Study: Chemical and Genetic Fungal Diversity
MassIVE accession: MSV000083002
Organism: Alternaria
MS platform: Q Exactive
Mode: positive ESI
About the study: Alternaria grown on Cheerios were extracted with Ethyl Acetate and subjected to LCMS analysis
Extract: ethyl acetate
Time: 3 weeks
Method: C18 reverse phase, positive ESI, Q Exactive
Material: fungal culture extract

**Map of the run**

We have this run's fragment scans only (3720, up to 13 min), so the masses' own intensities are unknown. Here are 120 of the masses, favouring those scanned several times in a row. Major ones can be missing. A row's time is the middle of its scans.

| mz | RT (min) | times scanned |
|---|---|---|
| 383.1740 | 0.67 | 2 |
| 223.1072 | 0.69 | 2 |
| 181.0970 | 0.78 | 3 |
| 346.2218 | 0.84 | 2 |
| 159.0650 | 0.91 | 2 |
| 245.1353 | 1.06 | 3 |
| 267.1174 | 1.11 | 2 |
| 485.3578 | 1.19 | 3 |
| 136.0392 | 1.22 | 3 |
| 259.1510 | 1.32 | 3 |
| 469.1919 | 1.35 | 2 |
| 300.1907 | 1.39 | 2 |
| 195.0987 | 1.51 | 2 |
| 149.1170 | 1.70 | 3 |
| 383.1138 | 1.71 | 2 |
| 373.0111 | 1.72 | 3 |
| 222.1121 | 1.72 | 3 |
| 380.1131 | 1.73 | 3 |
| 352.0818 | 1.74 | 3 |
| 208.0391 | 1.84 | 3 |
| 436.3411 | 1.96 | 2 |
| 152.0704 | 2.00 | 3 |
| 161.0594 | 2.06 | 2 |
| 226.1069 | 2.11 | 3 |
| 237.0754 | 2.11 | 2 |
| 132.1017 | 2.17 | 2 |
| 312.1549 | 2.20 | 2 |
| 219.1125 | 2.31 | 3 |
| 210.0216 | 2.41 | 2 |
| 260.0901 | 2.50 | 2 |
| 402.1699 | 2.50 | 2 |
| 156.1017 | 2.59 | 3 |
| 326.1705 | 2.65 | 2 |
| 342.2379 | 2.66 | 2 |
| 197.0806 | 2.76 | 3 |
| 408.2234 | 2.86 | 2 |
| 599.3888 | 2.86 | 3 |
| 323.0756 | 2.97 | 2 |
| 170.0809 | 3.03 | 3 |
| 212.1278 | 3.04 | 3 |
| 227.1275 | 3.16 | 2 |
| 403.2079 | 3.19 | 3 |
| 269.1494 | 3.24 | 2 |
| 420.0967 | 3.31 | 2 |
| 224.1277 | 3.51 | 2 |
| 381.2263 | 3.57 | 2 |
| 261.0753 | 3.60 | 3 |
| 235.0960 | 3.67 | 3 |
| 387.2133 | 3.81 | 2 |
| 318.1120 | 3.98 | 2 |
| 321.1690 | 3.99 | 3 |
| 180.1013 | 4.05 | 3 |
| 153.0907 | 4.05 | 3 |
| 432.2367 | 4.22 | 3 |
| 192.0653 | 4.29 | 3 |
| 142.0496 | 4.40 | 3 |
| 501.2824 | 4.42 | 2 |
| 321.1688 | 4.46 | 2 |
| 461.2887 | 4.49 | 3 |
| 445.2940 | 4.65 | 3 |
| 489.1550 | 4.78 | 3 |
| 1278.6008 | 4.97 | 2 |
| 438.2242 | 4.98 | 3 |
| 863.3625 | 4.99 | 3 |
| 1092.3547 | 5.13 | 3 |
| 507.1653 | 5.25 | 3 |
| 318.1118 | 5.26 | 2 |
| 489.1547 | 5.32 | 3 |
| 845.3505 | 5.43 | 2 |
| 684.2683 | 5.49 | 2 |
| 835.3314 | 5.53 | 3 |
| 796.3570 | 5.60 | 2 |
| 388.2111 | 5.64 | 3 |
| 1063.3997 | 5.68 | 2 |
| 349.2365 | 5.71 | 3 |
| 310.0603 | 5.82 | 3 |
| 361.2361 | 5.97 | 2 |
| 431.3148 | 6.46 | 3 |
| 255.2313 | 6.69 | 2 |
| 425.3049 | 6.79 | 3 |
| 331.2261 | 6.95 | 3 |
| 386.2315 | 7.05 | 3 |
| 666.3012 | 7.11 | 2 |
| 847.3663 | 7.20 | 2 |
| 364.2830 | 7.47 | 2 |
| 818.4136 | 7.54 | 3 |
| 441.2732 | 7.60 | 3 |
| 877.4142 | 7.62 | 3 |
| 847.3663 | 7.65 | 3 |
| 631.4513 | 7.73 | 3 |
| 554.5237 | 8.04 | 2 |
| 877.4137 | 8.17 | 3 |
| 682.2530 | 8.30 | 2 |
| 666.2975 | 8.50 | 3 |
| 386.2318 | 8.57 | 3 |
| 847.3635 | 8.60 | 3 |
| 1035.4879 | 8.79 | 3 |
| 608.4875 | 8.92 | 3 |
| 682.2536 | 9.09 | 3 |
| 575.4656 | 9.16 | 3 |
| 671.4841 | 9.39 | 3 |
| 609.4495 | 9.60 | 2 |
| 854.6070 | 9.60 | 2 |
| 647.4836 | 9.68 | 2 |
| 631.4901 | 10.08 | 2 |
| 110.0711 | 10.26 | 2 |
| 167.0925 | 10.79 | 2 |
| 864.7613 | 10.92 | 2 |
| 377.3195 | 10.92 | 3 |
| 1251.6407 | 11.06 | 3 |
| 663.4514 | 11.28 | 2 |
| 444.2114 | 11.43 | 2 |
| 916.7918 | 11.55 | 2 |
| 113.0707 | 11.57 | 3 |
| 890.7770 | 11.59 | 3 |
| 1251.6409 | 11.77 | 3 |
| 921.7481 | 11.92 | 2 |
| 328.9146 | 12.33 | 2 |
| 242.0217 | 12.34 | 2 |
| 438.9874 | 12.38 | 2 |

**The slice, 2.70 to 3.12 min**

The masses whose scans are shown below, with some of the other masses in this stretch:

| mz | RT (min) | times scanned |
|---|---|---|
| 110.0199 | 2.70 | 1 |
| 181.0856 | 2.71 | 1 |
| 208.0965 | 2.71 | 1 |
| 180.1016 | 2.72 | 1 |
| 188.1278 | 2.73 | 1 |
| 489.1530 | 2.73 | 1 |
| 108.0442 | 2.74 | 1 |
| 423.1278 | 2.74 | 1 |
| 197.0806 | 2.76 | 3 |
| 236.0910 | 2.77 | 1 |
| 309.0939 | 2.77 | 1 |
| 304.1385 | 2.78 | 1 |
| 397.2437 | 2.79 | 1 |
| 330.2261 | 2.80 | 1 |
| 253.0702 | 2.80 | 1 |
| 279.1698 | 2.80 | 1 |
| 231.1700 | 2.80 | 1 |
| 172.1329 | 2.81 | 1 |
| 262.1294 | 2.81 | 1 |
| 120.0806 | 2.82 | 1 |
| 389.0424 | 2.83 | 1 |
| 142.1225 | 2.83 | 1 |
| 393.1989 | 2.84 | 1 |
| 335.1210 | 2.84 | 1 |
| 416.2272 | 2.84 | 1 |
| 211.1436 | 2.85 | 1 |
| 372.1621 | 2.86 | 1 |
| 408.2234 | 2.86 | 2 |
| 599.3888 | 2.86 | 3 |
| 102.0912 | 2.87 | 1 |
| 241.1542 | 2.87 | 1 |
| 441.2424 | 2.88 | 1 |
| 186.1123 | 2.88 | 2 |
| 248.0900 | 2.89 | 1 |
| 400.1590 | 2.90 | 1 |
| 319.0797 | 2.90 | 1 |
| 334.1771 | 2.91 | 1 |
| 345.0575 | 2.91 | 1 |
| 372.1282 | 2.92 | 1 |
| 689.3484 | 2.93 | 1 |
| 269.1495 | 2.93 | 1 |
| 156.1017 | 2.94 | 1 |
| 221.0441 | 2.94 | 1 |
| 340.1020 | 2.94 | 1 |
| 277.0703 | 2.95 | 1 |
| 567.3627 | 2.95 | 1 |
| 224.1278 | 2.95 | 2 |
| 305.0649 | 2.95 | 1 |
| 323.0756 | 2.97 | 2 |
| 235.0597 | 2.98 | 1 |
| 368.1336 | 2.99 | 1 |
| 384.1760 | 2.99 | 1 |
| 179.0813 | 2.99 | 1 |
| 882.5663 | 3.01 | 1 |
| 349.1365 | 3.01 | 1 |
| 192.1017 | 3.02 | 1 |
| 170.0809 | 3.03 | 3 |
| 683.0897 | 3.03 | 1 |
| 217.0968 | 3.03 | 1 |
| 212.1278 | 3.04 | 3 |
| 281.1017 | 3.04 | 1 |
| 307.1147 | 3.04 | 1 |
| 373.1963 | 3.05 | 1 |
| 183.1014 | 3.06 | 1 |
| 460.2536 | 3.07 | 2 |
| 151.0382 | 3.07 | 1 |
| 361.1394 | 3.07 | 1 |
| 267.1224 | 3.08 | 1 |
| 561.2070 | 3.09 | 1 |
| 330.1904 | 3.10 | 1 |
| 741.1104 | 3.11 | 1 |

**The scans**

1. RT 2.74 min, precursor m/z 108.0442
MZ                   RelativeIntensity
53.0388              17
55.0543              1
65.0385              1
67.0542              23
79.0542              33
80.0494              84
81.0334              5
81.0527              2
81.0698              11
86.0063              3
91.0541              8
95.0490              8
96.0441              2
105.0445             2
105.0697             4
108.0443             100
Ion formula C6H6NO+; adduct and structure open. Estimated probability 0.92.
Annotated peaks: 108.0443 C6H6NO+ precursor | 81.0334 C5H5O+ (HCN lost) | 80.0494 C5H6N+ (CO lost) | 53.0388 C4H5+ (C2HNO lost)

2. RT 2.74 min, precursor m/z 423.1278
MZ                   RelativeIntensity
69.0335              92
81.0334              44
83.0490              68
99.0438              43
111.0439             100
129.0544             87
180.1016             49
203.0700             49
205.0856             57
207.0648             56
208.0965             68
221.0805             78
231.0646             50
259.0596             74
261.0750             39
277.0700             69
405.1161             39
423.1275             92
Precursor ion composition C20H23O10+; no structure assigned.
Annotated peaks: 423.1275 C20H23O10+ precursor | 405.1161 C20H21O9+ (H2O lost) | 277.0700 C14H13O6+ | 261.0750 C14H13O5+ | 259.0596 C14H11O5+ | 231.0646 C13H11O4+ | 221.0805 C12H13O4+ | 207.0648 C11H11O4+ | 205.0856 C12H13O3+ | 203.0700 C12H11O3+ | 129.0544 C6H9O3+ | 111.0439 C6H7O2+ | 99.0438 C5H7O2+ | 83.0490 C5H7O+ | 81.0334 C5H5O+ | 69.0335 C4H5O+

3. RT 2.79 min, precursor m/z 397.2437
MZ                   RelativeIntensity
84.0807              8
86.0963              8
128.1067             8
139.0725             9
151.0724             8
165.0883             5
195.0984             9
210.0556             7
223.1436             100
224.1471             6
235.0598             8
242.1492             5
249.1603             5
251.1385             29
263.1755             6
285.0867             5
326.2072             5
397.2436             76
Ion formula C19H33N4O5+; adduct and structure open. Estimated probability 0.96.
Annotated peaks: 397.2436 C19H33N4O5+ precursor | 326.2072 C16H28N3O4+ (C3H5NO lost) | 263.1755 C15H23N2O2+ | 251.1385 C13H19N2O3+ | 242.1492 C11H20N3O3+ | 223.1436 C12H19N2O2+ | 128.1067 C7H14NO+ | 86.0963 C5H12N+ | 84.0807 C5H10N+

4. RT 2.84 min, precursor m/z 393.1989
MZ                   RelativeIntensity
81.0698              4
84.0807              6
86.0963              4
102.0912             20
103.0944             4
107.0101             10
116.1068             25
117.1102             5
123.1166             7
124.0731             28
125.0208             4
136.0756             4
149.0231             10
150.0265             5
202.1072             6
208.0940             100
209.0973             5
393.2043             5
Best ion formula, uncertain: C18H30N2NaO6+. Estimated probability 0.88.
Annotated peaks: 208.0940 C9H15NNaO3+ | 202.1072 C9H16NO4+ | 149.0231 C8H5O3+ | 136.0756 C8H10NO+ | 124.0731 C5H11NNaO+ | 123.1166 C9H15+ | 116.1068 C6H14NO+ | 107.0101 C4H4NaO2+ | 102.0912 C5H12NO+ | 86.0963 C5H12N+ | 84.0807 C5H10N+ | 81.0698 C6H9+

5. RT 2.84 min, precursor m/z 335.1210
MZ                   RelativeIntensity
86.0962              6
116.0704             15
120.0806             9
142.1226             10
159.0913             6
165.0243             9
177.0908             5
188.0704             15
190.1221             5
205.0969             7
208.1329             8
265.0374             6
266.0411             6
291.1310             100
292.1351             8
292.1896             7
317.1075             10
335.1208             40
Ion formula C14H20N2NaO6+; adduct and structure open. Another ion of the same compound would help confirm this. Estimated probability 0.96.
Annotated peaks: 335.1208 C14H20N2NaO6+ precursor | 291.1310 C13H20N2NaO4+ (CO2 lost) | 208.1329 C12H18NO2+ | 205.0969 C11H13N2O2+ | 190.1221 C12H16NO+ | 188.0704 C11H10NO2+ | 177.0908 C11H13O2+ | 159.0913 C10H11N2+ | 142.1226 C8H16NO+ | 120.0806 C8H10N+ | 116.0704 C5H10NO2+ | 86.0962 C5H12N+

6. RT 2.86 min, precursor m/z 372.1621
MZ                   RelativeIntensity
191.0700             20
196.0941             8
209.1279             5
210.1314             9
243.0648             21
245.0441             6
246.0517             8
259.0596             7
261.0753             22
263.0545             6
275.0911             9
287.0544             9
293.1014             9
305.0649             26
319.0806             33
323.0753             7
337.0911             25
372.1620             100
Best ion formula, uncertain: C15H27NNaO8+. Another ion of the same compound would help confirm this.

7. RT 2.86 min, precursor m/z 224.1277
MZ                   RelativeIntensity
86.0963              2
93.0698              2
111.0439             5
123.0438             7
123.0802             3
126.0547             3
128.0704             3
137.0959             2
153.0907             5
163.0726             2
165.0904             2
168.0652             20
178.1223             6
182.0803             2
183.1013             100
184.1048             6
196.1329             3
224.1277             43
Best ion formula, uncertain: C12H18NO3+. This scan alone may not settle the call. Estimated probability 0.84.
Annotated peaks: 224.1277 C12H18NO3+ precursor | 183.1013 C10H15O3+ (C2H3N lost) | 178.1223 C11H16NO+ (CH2O2 lost) | 168.0652 C8H10NO3+ (C4H8 lost) | 153.0907 C9H13O2+ (C3H5NO lost) | 123.0438 C7H7O2+ | 111.0439 C6H7O2+

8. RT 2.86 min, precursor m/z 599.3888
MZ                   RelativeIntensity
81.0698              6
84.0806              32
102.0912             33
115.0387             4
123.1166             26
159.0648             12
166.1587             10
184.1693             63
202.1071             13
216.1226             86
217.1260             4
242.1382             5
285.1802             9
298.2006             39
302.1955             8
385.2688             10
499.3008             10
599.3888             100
Best ion formula, uncertain: C31H55N2O9+. Estimated probability 0.67.
Annotated peaks: 599.3888 C31H55N2O9+ precursor | 499.3008 C25H43N2O8+ | 385.2688 C20H37N2O5+ | 302.1955 C15H28NO5+ | 298.2006 C16H28NO4+ | 285.1802 C14H25N2O4+ | 242.1382 C12H20NO4+ | 216.1226 C10H18NO4+ | 202.1071 C9H16NO4+ | 184.1693 C11H22NO+ | 166.1587 C11H20N+ | 159.0648 C7H11O4+ | 123.1166 C9H15+ | 115.0387 C5H7O3+ | 102.0912 C5H12NO+ | 84.0806 C5H10N+ | 81.0698 C6H9+

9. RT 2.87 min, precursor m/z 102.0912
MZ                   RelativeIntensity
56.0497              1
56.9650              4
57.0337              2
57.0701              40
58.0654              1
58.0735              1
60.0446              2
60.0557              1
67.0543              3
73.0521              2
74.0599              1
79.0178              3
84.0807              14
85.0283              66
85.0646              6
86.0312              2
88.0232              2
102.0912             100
Ion formula C5H12NO+; adduct and structure open.

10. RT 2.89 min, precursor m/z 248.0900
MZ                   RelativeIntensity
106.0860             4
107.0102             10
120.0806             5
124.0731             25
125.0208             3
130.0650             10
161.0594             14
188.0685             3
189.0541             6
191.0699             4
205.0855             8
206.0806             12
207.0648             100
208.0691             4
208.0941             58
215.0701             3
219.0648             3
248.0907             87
Neutral losses: C2H2O to 206.0806. Fragments with one fitting formula: 130.0650 C9H8N+. No formula scored well. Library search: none.

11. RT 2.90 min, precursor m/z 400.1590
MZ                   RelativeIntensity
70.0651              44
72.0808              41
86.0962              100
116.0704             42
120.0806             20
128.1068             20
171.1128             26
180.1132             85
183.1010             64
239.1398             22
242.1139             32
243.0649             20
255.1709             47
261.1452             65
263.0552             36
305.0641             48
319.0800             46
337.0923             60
Ion formula C18H26NO9+; adduct and structure open. This scan alone may not settle the call. Estimated probability 0.95.
Annotated peaks: 337.0923 C16H17O8+ | 319.0800 C16H15O7+ | 305.0641 C15H13O7+ | 242.1139 C12H18O5+• | 183.1010 C10H15O3+ | 180.1132 C11H16O2+•

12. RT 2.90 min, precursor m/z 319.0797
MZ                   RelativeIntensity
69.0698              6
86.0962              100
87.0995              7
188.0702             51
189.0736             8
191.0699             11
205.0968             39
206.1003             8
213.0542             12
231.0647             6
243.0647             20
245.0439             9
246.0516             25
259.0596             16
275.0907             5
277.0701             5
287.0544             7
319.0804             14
Reads as metal adduct ion. Estimated probability 0.57.

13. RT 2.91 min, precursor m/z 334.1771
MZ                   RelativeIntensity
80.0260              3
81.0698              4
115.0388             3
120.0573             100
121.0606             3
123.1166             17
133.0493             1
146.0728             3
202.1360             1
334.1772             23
Likely formula C16H28ClNO4 ([M+H]+, ion C16H29ClNO4+). Estimated probability 0.77.
Structure candidates for C16H28ClNO4 [M+H]+, most likely first: CC1(C)CC(OC(=O)CCCC(=O)O)CC(C)(C)N1CCCl (in silico) (14%) | something else (86%)
Annotated peaks: 334.1772 C16H29ClNO4+ precursor | 123.1166 C9H15+ | 120.0573 C5H11ClN+ | 81.0698 C6H9+

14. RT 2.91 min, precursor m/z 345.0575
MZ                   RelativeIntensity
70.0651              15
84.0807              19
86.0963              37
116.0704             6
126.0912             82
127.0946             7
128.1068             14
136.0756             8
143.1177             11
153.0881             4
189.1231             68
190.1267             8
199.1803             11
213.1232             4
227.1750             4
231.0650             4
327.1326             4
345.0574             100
Fragments with one fitting formula: 143.1177 C7H15N2O+, 136.0756 C8H10NO+, 128.1068 C7H14NO+, 126.0912 C7H12NO+, 116.0704 C5H10NO2+, 86.0963 C5H12N+, 84.0807 C5H10N+, 70.0651 C4H8N+. Often a marker: 86.0963 (leucine or isoleucine immonium), 84.0807 (lysine or pipecolate immonium), 70.0651 (proline immonium); isomers are possible. No formula scored well. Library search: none.

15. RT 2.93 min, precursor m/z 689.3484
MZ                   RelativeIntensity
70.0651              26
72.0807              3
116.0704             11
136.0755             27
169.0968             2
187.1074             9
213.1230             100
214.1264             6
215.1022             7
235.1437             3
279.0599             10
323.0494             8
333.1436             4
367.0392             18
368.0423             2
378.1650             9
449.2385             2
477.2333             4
Fragments with one fitting formula: 136.0755 C8H10NO+, 116.0704 C5H10NO2+, 70.0651 C4H8N+. Often a marker: 136.0755 (tyrosine immonium), 70.0651 (proline immonium); isomers are possible. No formula scored well. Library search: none.

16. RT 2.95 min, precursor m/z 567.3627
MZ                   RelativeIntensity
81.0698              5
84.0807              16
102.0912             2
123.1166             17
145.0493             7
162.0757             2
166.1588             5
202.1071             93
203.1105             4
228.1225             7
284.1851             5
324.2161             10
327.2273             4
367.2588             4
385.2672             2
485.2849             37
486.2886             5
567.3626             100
Likely formula C30H50N2O8 ([M+H]+, ion C30H51N2O8+). Estimated probability 0.89.
Annotated peaks: 567.3626 C30H51N2O8+ precursor | 485.2849 C24H41N2O8+ (C6H10 lost) | 367.2588 C20H35N2O4+ | 324.2161 C18H30NO4+ | 284.1851 C15H26NO4+ | 228.1225 C11H18NO4+ | 202.1071 C9H16NO4+ | 166.1588 C11H20N+ | 145.0493 C6H9O4+ | 123.1166 C9H15+ | 84.0807 C5H10N+ | 81.0698 C6H9+

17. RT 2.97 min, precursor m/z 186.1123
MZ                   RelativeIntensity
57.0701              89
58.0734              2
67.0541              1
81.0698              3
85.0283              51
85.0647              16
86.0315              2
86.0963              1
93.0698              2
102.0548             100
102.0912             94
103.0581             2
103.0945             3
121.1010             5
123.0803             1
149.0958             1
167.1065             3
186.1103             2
Likely formula C9H15NO3 ([M+H]+, ion C9H16NO3+). Estimated probability 0.81.
Structure candidates for C9H15NO3 [M+H]+, most likely first: CC(=O)CC(=O)NC(=O)CC(C)C (in silico) (7%) | 2-methyl-N-(3-oxobutanoyl)butanamide, CCC(C)C(=O)NC(=O)CC(C)=O (6%) | N-(3-oxobutanoyl)pentanamide, CCCCC(=O)NC(=O)CC(C)=O (4%) | something else (83%)
Annotated peaks: 186.1103 C9H16NO3+ precursor | 102.0912 C5H12NO+ (C4H4O2 lost) | 102.0548 C4H8NO2+ (C5H8O lost) | 85.0647 C5H9O+ | 85.0283 C4H5O2+ | 57.0701 C4H9+

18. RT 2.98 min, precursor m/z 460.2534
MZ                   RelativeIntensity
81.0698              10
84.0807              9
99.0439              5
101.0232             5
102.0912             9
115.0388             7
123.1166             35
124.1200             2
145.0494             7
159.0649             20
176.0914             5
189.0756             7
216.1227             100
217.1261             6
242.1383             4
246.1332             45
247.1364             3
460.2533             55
Best ion formula, uncertain: C22H38NO9+. Estimated probability 0.87.
Annotated peaks: 460.2533 C22H38NO9+ precursor | 246.1332 C11H20NO5+ | 242.1383 C12H20NO4+ | 216.1227 C10H18NO4+ | 189.0756 C8H13O5+ | 176.0914 C7H14NO4+ | 159.0649 C7H11O4+ | 145.0494 C6H9O4+ | 123.1166 C9H15+ | 115.0388 C5H7O3+ | 102.0912 C5H12NO+ | 101.0232 C4H5O3+ | 99.0439 C5H7O2+ | 84.0807 C5H10N+ | 81.0698 C6H9+

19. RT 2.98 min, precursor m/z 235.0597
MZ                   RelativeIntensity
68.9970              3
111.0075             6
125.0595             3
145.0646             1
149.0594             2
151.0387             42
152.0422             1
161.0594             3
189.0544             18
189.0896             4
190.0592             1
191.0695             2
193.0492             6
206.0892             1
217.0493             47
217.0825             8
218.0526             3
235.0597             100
Likely formula C12H10O5 ([M+H]+, ion C12H11O5+). Estimated probability 0.86.
Structure candidates for C12H10O5 [M+H]+, most likely first: 6-(2,4-dihydroxy-6-methylphenyl)-4-hydroxypyran-2-one, Cc1cc(O)cc(O)c1-c1cc(O)cc(=O)o1 (37%) | 3-acetyl-4,7-dihydroxy-5-methylchromen-2-one, CC(=O)c1c(O)c2c(C)cc(O)cc2oc1=O (12%) | 6-[(3,5-dihydroxyphenyl)methyl]-4-hydroxypyran-2-one, O=c1cc(O)cc(Cc2cc(O)cc(O)c2)o1 (3%) | something else (48%)
Annotated peaks: 235.0597 C12H11O5+ precursor | 217.0493 C12H9O4+ (H2O lost) | 193.0492 C10H9O4+ (C2H2O lost) | 189.0544 C11H9O3+ (CH2O2 lost) | 161.0594 C10H9O2+ (C2H2O3 lost) | 151.0387 C8H7O3+ (C4H4O2 lost) | 149.0594 C9H9O2+ (C3H2O3 lost) | 111.0075 C5H3O3+ | 68.9970 C3HO2+

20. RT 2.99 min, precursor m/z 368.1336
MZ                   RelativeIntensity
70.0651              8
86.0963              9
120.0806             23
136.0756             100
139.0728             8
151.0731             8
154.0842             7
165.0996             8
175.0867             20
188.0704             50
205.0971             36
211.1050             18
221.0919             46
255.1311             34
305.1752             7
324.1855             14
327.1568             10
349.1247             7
Best ion formula, uncertain: C17H22NO8+. This scan alone may not settle the call. Estimated probability 0.80.
Annotated peaks: 188.0704 C11H10NO2+ | 136.0756 C8H10NO+ | 120.0806 C8H10N+ | 86.0963 C5H12N+ | 70.0651 C4H8N+

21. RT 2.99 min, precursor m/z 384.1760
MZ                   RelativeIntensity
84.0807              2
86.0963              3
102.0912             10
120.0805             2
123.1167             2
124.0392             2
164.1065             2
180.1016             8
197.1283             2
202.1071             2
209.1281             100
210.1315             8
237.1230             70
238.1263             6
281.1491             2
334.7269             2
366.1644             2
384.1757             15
Best ion formula, uncertain: C17H26N3O7+. Estimated probability 0.51.
Annotated peaks: 384.1757 C17H26N3O7+ precursor | 237.1230 C12H17N2O3+ | 209.1281 C11H17N2O2+ | 180.1016 C10H14NO2+ | 102.0912 C5H12NO+

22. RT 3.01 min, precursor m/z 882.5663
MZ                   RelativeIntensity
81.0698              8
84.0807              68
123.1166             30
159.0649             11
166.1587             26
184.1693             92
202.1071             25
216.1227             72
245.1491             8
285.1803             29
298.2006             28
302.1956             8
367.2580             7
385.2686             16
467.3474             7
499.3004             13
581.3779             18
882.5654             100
Fragments with one fitting formula: 166.1587 C11H20N+, 159.0649 C7H11O4+, 123.1166 C9H15+, 84.0807 C5H10N+, 81.0698 C6H9+. Often a marker: 84.0807 (lysine or pipecolate immonium); isomers are possible. No formula scored well. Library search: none.

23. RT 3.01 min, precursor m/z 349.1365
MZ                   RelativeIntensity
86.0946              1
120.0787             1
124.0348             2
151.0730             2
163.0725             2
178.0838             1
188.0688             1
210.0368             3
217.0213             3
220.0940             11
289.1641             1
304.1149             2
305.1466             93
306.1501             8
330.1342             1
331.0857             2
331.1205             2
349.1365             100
Ion formula C15H22N2NaO6+; adduct and structure open. Another ion of the same compound would help confirm this. Estimated probability 0.97.
Annotated peaks: 349.1365 C15H22N2NaO6+ precursor | 305.1466 C14H22N2NaO4+ (CO2 lost) | 220.0940 C10H15NNaO3+

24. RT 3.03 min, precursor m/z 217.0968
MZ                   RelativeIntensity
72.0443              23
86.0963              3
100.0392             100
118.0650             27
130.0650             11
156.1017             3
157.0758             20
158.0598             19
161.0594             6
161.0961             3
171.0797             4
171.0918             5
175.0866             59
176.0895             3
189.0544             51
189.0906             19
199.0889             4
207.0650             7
[M+H]+ of C12H12N2O2; best candidate, uncertain: N-Acetyl-beta-oxotryptamine, CC(=O)NCC(=O)c1c[nH]c2ccccc12. Estimated probability 0.70. Likely class: Indoles and derivatives.
Structure candidates for C12H12N2O2 [M+H]+, most likely first: N-Acetyl-beta-oxotryptamine, CC(=O)NCC(=O)c1c[nH]c2ccccc12 (70%) | N-[(1S)-1-(1H-indol-3-yl)-2-oxoethyl]acetamide, CC(=O)NC(C=O)c1c[nH]c2ccccc12 (4%) | something else (26%)
Annotated peaks: 175.0866 C10H11N2O+ (C2H2O lost) | 171.0918 C11H11N2+ (CH2O2 lost) | 161.0594 C10H9O2+ (C2H4N2 lost) | 158.0598 C10H8NO+ (C2H5NO lost) | 157.0758 C10H9N2+ (C2H4O2 lost) | 130.0650 C9H8N+ (C3H5NO2 lost) | 118.0650 C8H8N+ (C4H5NO2 lost) | 100.0392 C4H6NO2+ | 72.0443 C3H6NO+

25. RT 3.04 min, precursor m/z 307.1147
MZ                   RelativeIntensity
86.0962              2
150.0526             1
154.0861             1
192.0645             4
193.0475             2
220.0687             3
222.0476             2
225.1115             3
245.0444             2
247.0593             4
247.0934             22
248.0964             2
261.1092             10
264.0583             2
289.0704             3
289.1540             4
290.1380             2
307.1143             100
Likely formula C14H20O6 ([M+Na]+, ion C14H20NaO6+). Estimated probability 0.82.
Annotated peaks: 307.1143 C14H20NaO6+ precursor | 261.1092 C13H18NaO4+ (CH2O2 lost) | 247.0934 C12H16NaO4+ (C2H4O2 lost) | 225.1115 C12H17O4+ (C2H3NaO2 lost) | 193.0475 C8H10NaO4+

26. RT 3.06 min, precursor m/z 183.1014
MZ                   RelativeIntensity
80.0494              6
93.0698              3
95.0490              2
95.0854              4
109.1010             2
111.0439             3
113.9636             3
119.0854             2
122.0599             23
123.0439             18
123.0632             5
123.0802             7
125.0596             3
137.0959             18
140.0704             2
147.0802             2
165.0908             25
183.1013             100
Likely formula C10H14O3 ([M+H]+, ion C10H15O3+). Estimated probability 0.75.
Annotated peaks: 183.1013 C10H15O3+ precursor | 165.0908 C10H13O2+ (H2O lost) | 147.0802 C10H11O+ (2 H2O lost) | 137.0959 C9H13O+ (CH2O2 lost) | 125.0596 C7H9O2+ (C3H6O lost) | 123.0802 C8H11O+ (C2H4O2 lost) | 123.0439 C7H7O2+ (C3H8O lost) | 119.0854 C9H11+ (CH2O2 + H2O lost) | 111.0439 C6H7O2+ (C4H8O lost) | 109.1010 C8H13+ (C2H2O3 lost) | 95.0854 C7H11+ (C3H4O3 lost) | 95.0490 C6H7O+ (C4H8O2 lost) | 93.0698 C7H9+ (C3H6O3 lost)

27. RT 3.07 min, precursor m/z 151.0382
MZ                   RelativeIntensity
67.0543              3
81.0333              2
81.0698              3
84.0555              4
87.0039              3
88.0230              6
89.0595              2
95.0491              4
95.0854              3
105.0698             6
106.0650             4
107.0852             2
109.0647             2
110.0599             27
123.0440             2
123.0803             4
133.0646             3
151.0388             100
Best ion formula, uncertain: C8H7O3+. This scan alone may not settle the call.

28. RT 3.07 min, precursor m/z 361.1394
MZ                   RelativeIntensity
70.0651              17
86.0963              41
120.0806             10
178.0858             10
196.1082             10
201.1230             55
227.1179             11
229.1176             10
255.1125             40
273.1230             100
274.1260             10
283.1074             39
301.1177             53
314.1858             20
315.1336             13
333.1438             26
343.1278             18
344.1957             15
Neutral losses: H2O to 343.1278, CO to 333.1438, CH2O2 to 315.1336, C2H4O2 to 301.1177. Candidate ion formulas, none certain: C18H21N2O6+, score 0.70. Top candidate: [M+H]+ of C18H20N2O6. Assuming C18H21N2O6+: assigned product ions: 343.1278 C18H19N2O5+, 333.1438 C17H21N2O5+, 315.1336 C17H19N2O4+, 301.1177 C16H17N2O4+, 283.1074 C16H15N2O3+, 273.1230 C15H17N2O3+, 255.1125 C15H15N2O2+, 229.1176 C10H17N2O4+, 227.1179 C14H15N2O+, 178.0858 C10H12NO2+, 120.0806 C8H10N+, 86.0963 C5H12N+, 70.0651 C4H8N+. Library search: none.

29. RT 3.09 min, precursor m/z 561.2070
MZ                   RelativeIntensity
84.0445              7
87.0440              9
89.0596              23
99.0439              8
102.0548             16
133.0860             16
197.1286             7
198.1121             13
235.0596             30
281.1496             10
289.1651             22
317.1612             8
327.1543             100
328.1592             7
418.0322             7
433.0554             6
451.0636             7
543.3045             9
Fragments with one fitting formula: 133.0860 C6H13O3+, 102.0548 C4H8NO2+, 99.0439 C5H7O2+, 89.0596 C4H9O2+, 87.0440 C4H7O2+, 84.0445 C4H6NO+. Often a marker: 133.0860 (polyethylene glycol unit), 89.0596 (polyethylene glycol unit); isomers are possible. Candidate ion formulas, none certain: C27H33N2O11+, score 0.30. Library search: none.

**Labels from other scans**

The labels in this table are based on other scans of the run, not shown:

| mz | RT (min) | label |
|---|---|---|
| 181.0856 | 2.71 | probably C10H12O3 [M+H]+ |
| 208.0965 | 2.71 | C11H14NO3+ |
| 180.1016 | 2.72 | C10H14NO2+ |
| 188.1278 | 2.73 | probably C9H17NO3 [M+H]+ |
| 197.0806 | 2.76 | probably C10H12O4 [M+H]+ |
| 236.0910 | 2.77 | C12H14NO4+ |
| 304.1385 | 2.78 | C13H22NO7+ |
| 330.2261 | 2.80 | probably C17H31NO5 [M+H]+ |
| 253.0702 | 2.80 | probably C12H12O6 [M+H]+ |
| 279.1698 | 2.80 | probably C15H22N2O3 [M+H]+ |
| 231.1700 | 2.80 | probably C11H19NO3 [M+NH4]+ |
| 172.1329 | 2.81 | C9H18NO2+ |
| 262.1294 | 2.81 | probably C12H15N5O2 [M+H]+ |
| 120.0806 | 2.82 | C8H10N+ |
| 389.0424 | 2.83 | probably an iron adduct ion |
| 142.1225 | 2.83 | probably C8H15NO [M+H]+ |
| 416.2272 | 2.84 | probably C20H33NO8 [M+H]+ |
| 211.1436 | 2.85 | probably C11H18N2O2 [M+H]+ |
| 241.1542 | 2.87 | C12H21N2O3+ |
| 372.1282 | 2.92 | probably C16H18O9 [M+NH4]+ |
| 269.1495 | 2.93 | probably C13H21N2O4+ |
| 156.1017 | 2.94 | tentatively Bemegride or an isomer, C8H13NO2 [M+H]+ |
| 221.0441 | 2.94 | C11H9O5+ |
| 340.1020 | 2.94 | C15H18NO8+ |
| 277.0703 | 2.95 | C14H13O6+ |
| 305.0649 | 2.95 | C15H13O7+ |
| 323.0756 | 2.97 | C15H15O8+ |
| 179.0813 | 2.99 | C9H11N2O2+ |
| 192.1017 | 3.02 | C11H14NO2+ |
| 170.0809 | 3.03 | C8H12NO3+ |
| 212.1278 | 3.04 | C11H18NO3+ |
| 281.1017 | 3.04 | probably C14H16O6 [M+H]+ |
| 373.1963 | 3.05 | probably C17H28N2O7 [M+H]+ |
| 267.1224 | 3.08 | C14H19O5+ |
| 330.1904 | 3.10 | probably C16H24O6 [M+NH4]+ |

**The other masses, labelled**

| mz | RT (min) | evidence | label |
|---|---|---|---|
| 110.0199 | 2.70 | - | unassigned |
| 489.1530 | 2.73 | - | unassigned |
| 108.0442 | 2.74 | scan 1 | C6H6NO+ |
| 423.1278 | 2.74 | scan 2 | C20H23O10+ |
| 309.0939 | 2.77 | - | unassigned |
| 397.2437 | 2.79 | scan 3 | C19H33N4O5+ |
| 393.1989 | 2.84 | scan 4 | tentatively C18H30N2NaO6+ |
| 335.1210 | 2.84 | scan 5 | probably C14H20N2NaO6+ |
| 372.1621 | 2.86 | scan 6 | tentatively C15H27NNaO8+ |
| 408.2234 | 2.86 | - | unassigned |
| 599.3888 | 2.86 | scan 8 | tentatively C31H55N2O9+ |
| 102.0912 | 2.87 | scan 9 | probably C5H12NO+ |
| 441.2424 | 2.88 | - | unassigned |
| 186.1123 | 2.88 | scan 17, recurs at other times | probably C9H15NO3 [M+H]+ (perhaps background, or a peak's tail) |
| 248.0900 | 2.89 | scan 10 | unassigned |
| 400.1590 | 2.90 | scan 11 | probably C18H26NO9+ |
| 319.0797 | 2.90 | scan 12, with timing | probably [M+H-2H2O]+ of the molecule that gives 372.1282 (C16H18O9) |
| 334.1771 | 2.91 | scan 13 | probably C16H28ClNO4 [M+H]+ |
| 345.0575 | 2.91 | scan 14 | unassigned |
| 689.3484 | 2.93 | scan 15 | unassigned |
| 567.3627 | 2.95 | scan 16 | probably C30H50N2O8 [M+H]+ |
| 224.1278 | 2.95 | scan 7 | tentatively C12H18NO3+ |
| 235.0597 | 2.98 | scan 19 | probably C12H10O5 [M+H]+ |
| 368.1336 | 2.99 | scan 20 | tentatively C17H22NO8+ |
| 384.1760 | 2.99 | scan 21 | tentatively C17H26N3O7+ |
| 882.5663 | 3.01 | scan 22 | unassigned |
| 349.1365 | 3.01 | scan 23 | probably C15H22N2NaO6+ |
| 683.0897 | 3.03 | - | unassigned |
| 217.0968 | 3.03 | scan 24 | tentatively N-Acetyl-beta-oxotryptamine, C12H12N2O2 [M+H]+ |
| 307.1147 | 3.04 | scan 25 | probably C14H20O6 [M+Na]+ |
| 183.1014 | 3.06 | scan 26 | probably C10H14O3 [M+H]+ |
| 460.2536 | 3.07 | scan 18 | tentatively C22H38NO9+ |
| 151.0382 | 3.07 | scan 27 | tentatively C8H7O3+ |
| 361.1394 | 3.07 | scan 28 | unassigned |
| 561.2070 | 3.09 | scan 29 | unassigned |
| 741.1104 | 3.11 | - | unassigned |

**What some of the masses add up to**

- At 2.92 min, 2 masses probably come from one molecule, C16H18O9: 372.1282 [M+NH4]+ and 319.0797 [M+H-2H2O]+.